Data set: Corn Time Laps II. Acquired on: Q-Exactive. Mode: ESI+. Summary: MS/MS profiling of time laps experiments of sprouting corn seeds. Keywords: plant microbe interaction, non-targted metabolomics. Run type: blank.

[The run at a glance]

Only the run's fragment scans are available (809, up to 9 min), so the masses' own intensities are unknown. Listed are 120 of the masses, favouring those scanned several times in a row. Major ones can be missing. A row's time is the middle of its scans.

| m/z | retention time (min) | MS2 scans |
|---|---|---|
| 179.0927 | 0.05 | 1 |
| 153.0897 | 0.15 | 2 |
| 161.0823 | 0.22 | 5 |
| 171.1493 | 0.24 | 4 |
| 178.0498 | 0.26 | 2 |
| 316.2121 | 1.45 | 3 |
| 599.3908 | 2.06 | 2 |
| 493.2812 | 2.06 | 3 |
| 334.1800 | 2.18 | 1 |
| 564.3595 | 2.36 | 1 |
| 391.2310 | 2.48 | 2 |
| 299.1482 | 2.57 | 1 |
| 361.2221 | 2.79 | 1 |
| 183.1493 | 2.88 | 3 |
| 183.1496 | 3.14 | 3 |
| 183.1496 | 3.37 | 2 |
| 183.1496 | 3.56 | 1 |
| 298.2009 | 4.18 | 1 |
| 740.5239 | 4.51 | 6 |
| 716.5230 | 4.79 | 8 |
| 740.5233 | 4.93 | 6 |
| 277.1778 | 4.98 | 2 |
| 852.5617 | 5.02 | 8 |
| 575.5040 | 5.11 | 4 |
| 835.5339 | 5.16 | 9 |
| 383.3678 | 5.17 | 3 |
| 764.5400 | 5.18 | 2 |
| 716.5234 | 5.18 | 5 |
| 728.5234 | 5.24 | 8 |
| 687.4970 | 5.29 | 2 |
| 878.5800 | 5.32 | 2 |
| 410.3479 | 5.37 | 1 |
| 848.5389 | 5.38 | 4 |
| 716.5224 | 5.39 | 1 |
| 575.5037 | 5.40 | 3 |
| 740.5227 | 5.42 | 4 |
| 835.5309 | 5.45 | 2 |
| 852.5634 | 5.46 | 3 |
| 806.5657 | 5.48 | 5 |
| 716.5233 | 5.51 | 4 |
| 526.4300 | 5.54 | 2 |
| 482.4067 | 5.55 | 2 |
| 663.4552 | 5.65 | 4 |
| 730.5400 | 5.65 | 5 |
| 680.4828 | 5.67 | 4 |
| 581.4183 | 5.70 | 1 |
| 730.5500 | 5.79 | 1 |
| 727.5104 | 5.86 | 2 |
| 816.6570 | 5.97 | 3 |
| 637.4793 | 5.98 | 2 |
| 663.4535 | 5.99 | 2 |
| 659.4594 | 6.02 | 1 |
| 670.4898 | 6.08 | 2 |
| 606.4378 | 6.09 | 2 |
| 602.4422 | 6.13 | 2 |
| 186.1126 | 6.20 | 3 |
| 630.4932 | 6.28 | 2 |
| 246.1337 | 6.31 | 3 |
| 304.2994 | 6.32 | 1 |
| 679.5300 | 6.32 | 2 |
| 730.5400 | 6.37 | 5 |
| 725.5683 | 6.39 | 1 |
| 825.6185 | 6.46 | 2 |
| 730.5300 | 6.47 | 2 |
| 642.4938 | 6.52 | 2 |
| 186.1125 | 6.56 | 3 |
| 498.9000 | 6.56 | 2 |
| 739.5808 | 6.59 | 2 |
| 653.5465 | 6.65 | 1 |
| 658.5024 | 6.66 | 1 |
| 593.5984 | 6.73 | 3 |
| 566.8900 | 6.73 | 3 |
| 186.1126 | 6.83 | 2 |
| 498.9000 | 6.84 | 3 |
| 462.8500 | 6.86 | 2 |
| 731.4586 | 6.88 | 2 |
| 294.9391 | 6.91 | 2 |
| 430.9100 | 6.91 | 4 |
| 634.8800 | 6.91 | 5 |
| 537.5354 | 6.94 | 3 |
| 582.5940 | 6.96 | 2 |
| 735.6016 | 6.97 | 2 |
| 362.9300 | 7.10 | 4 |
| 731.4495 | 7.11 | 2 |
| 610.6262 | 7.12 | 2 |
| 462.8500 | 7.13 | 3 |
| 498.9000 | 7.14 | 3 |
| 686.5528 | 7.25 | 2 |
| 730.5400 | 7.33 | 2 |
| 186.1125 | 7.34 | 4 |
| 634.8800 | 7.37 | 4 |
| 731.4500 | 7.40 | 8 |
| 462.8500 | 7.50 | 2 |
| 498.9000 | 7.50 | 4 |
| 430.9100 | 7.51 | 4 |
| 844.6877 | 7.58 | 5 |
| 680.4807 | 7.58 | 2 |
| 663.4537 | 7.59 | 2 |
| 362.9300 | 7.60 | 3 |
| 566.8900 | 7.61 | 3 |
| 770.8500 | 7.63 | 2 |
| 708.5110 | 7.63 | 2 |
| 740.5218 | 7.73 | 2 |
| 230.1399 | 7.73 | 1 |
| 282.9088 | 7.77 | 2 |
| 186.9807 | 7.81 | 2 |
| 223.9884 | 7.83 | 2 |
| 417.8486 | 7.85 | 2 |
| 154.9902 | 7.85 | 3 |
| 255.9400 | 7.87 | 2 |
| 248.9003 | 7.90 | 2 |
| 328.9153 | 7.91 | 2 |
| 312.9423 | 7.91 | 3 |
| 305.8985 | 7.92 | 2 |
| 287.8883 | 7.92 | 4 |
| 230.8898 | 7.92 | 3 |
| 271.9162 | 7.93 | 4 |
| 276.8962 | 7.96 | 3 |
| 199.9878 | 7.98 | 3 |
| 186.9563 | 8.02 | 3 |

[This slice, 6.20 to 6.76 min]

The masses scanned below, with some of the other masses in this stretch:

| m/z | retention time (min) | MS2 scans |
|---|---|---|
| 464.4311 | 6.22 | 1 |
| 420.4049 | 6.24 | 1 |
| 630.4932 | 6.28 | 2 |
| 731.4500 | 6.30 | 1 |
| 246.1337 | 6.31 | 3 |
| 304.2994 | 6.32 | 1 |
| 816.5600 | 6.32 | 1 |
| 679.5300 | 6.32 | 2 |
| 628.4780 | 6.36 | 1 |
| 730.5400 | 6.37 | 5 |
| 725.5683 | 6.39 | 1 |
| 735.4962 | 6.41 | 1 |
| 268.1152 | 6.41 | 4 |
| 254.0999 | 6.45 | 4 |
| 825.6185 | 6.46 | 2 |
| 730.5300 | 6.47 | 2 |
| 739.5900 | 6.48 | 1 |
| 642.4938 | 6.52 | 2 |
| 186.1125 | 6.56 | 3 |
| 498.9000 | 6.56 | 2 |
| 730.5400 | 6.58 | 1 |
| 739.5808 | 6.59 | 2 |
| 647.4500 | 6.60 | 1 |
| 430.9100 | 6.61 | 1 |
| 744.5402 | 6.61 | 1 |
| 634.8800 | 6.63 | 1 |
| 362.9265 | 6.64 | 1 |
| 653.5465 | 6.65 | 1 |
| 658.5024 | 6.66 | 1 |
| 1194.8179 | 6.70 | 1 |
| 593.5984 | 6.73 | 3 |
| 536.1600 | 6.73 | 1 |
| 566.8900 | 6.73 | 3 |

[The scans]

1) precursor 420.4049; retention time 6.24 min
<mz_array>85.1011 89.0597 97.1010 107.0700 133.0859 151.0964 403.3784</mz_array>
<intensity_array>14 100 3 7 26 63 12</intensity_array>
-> Fragments: 403.3784 C24H51O4+, 151.0964 C6H15O4+, 107.0700 C4H11O3+, 85.1011 C6H13+. [M+NH4]+ of C24H50O4; a weak lead is 2-[2-(2-octadecoxyethoxy)ethoxy]ethanol, CCCCCCCCCCCCCCCCCCOCCOCCOCCO or something close to it. (p = 0.66)

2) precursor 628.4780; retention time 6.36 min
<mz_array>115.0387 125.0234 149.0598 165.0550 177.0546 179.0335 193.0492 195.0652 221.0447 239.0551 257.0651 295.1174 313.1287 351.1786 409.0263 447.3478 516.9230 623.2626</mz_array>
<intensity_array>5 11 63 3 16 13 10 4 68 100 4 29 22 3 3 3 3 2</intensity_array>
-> Tentative composition C35H66NO8+. (p = 0.64)

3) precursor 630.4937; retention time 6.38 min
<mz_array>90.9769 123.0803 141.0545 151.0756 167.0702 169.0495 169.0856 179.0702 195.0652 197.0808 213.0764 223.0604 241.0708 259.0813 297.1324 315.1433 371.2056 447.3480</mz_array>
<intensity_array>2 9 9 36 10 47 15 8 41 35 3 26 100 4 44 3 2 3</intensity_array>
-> Assigned ions: 297.1324 C15H21O6+, 241.0708 C11H13O6+, 195.0652 C10H11O4+, 169.0495 C8H9O4+. C35H68NO8+; most likely C35H64O8 as [M+NH4]+. No structure assigned. (p = 0.82)

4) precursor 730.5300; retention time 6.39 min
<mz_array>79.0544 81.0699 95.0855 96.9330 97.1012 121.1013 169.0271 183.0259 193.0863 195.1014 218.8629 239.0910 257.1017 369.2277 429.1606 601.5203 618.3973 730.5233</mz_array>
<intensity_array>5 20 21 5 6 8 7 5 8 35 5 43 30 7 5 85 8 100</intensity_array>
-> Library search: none. Ranked ion formulas (unconfirmed): C43H72NO8+, score 0.09. Fragments with one fitting formula: 121.1013 C9H13+, 97.1012 C7H13+, 95.0855 C7H11+, 81.0699 C6H9+, 79.0544 C6H7+.

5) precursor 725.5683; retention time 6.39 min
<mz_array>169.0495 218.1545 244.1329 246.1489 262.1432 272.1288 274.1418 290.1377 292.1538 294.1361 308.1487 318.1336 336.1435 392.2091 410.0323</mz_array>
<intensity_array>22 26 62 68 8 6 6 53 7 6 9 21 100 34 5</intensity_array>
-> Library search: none. Ranked ion formulas (unconfirmed): C41H77N2O8+, score 0.17.

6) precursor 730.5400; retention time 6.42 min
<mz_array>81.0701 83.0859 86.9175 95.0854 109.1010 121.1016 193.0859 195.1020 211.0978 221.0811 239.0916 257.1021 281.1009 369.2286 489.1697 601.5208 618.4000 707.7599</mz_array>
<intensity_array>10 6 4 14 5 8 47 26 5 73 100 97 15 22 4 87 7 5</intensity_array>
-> Tentative composition C40H77NO8P+. A better scan would help confirm this. (p = 0.81)

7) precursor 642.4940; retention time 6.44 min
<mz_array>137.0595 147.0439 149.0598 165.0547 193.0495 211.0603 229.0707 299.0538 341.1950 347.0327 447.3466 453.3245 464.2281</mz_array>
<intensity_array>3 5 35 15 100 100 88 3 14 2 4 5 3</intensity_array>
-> Fragment formulas: 341.1950 C18H29O6+, 229.0707 C10H13O6+, 211.0603 C10H11O5+, 193.0495 C10H9O4+, 165.0547 C9H9O3+, 149.0598 C9H9O2+. Tentative composition C36H68NO8+. (p = 0.67).
Candidates for C36H64O8 [M+NH4]+, with the chance of each:
  CC(C)CCCCCCCCCCOC(=O)C1CC(C(=O)O)C(C(=O)O)CC1C(=O)OCCCCCCCCCCC(C)C 0.11
  something else 0.89

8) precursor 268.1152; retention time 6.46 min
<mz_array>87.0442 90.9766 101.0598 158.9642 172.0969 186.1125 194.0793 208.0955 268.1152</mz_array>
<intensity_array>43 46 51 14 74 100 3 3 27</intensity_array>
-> C11H19NNaO5+; most likely C11H19NO5 as [M+Na]+. No structure assigned. Another ion of the same compound would help confirm this. (p = 0.78)

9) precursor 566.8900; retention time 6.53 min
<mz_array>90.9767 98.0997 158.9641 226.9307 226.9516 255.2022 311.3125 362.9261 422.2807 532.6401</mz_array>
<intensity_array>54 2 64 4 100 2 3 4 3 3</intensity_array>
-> Likely salt cluster ion. (p = 0.80)

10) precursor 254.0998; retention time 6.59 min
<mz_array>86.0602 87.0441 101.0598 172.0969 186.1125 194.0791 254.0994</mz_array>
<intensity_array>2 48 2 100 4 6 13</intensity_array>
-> Fragment formulas: 194.0791 C8H13NNaO3+, 172.0969 C8H14NO3+, 87.0441 C4H7O2+. [M+Na]+ of C10H17NO5; best candidate, uncertain: 2-[acetyl(2-acetyloxyethyl)amino]ethyl acetate, CC(=O)OCCN(CCOC(C)=O)C(C)=O. (p = 0.65).
Candidates for C10H17NO5 [M+Na]+, with the chance of each:
  2-[acetyl(2-acetyloxyethyl)amino]ethyl acetate, CC(=O)OCCN(CCOC(C)=O)C(C)=O 0.65
  something else 0.35

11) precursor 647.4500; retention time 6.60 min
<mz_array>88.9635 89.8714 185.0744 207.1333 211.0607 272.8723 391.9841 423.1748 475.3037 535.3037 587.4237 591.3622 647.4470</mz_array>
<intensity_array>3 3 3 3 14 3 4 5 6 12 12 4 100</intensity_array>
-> The ion is C36H64NaO8+. A better scan would help confirm this.

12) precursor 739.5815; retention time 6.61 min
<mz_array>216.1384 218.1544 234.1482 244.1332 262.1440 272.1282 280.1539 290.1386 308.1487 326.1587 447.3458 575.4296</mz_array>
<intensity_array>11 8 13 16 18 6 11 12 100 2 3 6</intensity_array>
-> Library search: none. Ranked ion formulas (unconfirmed): C42H79N2O8+, score 0.15.

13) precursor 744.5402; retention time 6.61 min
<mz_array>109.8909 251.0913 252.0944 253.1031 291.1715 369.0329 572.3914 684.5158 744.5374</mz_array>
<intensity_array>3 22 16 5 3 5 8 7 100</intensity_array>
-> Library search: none. Ranked ion formulas (unconfirmed): C37H79NO11P+, score 0.25. Precursor loses C2H4O2 to 684.5158.

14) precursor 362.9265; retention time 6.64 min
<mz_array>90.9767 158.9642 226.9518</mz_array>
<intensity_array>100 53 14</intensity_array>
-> Likely salt cluster ion. (p = 0.94)

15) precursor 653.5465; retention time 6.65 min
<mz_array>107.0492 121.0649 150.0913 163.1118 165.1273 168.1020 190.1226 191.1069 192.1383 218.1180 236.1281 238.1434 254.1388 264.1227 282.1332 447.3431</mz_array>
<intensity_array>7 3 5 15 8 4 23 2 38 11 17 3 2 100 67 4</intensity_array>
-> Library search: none. Ranked ion formulas (unconfirmed): C38H73N2O6+, score 0.23.

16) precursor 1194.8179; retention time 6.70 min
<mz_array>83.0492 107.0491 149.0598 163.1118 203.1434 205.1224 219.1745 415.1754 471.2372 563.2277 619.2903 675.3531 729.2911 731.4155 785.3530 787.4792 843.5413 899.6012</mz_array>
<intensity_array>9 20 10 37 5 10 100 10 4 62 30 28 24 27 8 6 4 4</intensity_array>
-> Assigned ions: 219.1745 C15H23O+, 163.1118 C11H15O+. [M+NH4]+ of C73H108O12, probably Antioxidant 1010, CC(C)(C)c1cc(CCC(=O)OCC(COC(=O)CCc2cc(C(C)(C)C)c(O)c(C(C)(C)C)c2)(COC(=O)CCc2cc(C(C)(C)C)c(O)c(C(C)(C)C)c2)COC(=O)CCc2cc(C(C)(C)C)c(O)c(C(C)(C)C)c2)cc(C(C)(C)C)c1O. (p = 0.85).
Candidates for C73H108O12 [M+NH4]+, with the chance of each:
  Antioxidant 1010, CC(C)(C)c1cc(CCC(=O)OCC(COC(=O)CCc2cc(C(C)(C)C)c(O)c(C(C)(C)C)c2)(COC(=O)CCc2cc(C(C)(C)C)c(O)c(C(C)(C)C)c2)COC(=O)CCc2cc(C(C)(C)C)c(O)c(C(C)(C)C)c2)cc(C(C)(C)C)c1O 0.85
  something else 0.15

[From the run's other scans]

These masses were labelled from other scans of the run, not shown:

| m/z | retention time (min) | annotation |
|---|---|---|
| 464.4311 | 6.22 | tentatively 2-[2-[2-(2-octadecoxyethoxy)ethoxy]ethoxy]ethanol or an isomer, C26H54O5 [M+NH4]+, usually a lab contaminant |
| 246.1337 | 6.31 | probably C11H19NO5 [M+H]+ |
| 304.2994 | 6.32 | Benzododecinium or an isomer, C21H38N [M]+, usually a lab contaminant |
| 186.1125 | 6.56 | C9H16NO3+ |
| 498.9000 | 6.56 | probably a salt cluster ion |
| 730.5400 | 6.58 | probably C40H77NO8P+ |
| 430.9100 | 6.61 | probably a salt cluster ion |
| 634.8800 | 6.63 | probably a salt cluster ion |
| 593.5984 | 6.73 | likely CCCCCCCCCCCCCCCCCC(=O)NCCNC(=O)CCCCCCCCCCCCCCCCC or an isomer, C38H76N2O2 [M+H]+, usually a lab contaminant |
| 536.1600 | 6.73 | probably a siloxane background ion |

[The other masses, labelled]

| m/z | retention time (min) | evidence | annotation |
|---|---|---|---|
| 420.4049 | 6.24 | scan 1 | tentatively 2-[2-(2-octadecoxyethoxy)ethoxy]ethanol or an isomer, C24H50O4 [M+NH4]+, usually a lab contaminant |
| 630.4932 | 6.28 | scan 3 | probably C35H64O8 [M+NH4]+ |
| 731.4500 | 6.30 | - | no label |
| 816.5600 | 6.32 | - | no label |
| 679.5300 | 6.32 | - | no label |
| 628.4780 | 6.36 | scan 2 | tentatively C35H66NO8+ |
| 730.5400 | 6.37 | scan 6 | tentatively C40H77NO8P+ |
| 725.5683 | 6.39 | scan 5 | no label |
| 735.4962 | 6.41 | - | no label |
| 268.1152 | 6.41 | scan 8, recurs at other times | probably C11H19NO5 [M+Na]+ (perhaps background, or a peak's tail) |
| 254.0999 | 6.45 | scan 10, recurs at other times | tentatively 2-[acetyl(2-acetyloxyethyl)amino]ethyl acetate, C10H17NO5 [M+Na]+, usually a lab contaminant (perhaps background, or a peak's tail) |
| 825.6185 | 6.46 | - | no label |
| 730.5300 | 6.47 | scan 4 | no label |
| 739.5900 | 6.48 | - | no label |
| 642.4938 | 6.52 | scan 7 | tentatively C36H68NO8+ |
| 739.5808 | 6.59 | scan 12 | no label |
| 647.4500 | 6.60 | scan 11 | probably C36H64NaO8+ |
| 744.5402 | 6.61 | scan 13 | no label |
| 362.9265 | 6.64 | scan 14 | probably a salt cluster ion |
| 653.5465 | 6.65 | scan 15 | no label |
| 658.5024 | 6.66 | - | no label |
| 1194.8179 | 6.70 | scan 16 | likely Antioxidant 1010, C73H108O12 [M+NH4]+, usually a lab contaminant |
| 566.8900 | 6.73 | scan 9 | probably a salt cluster ion |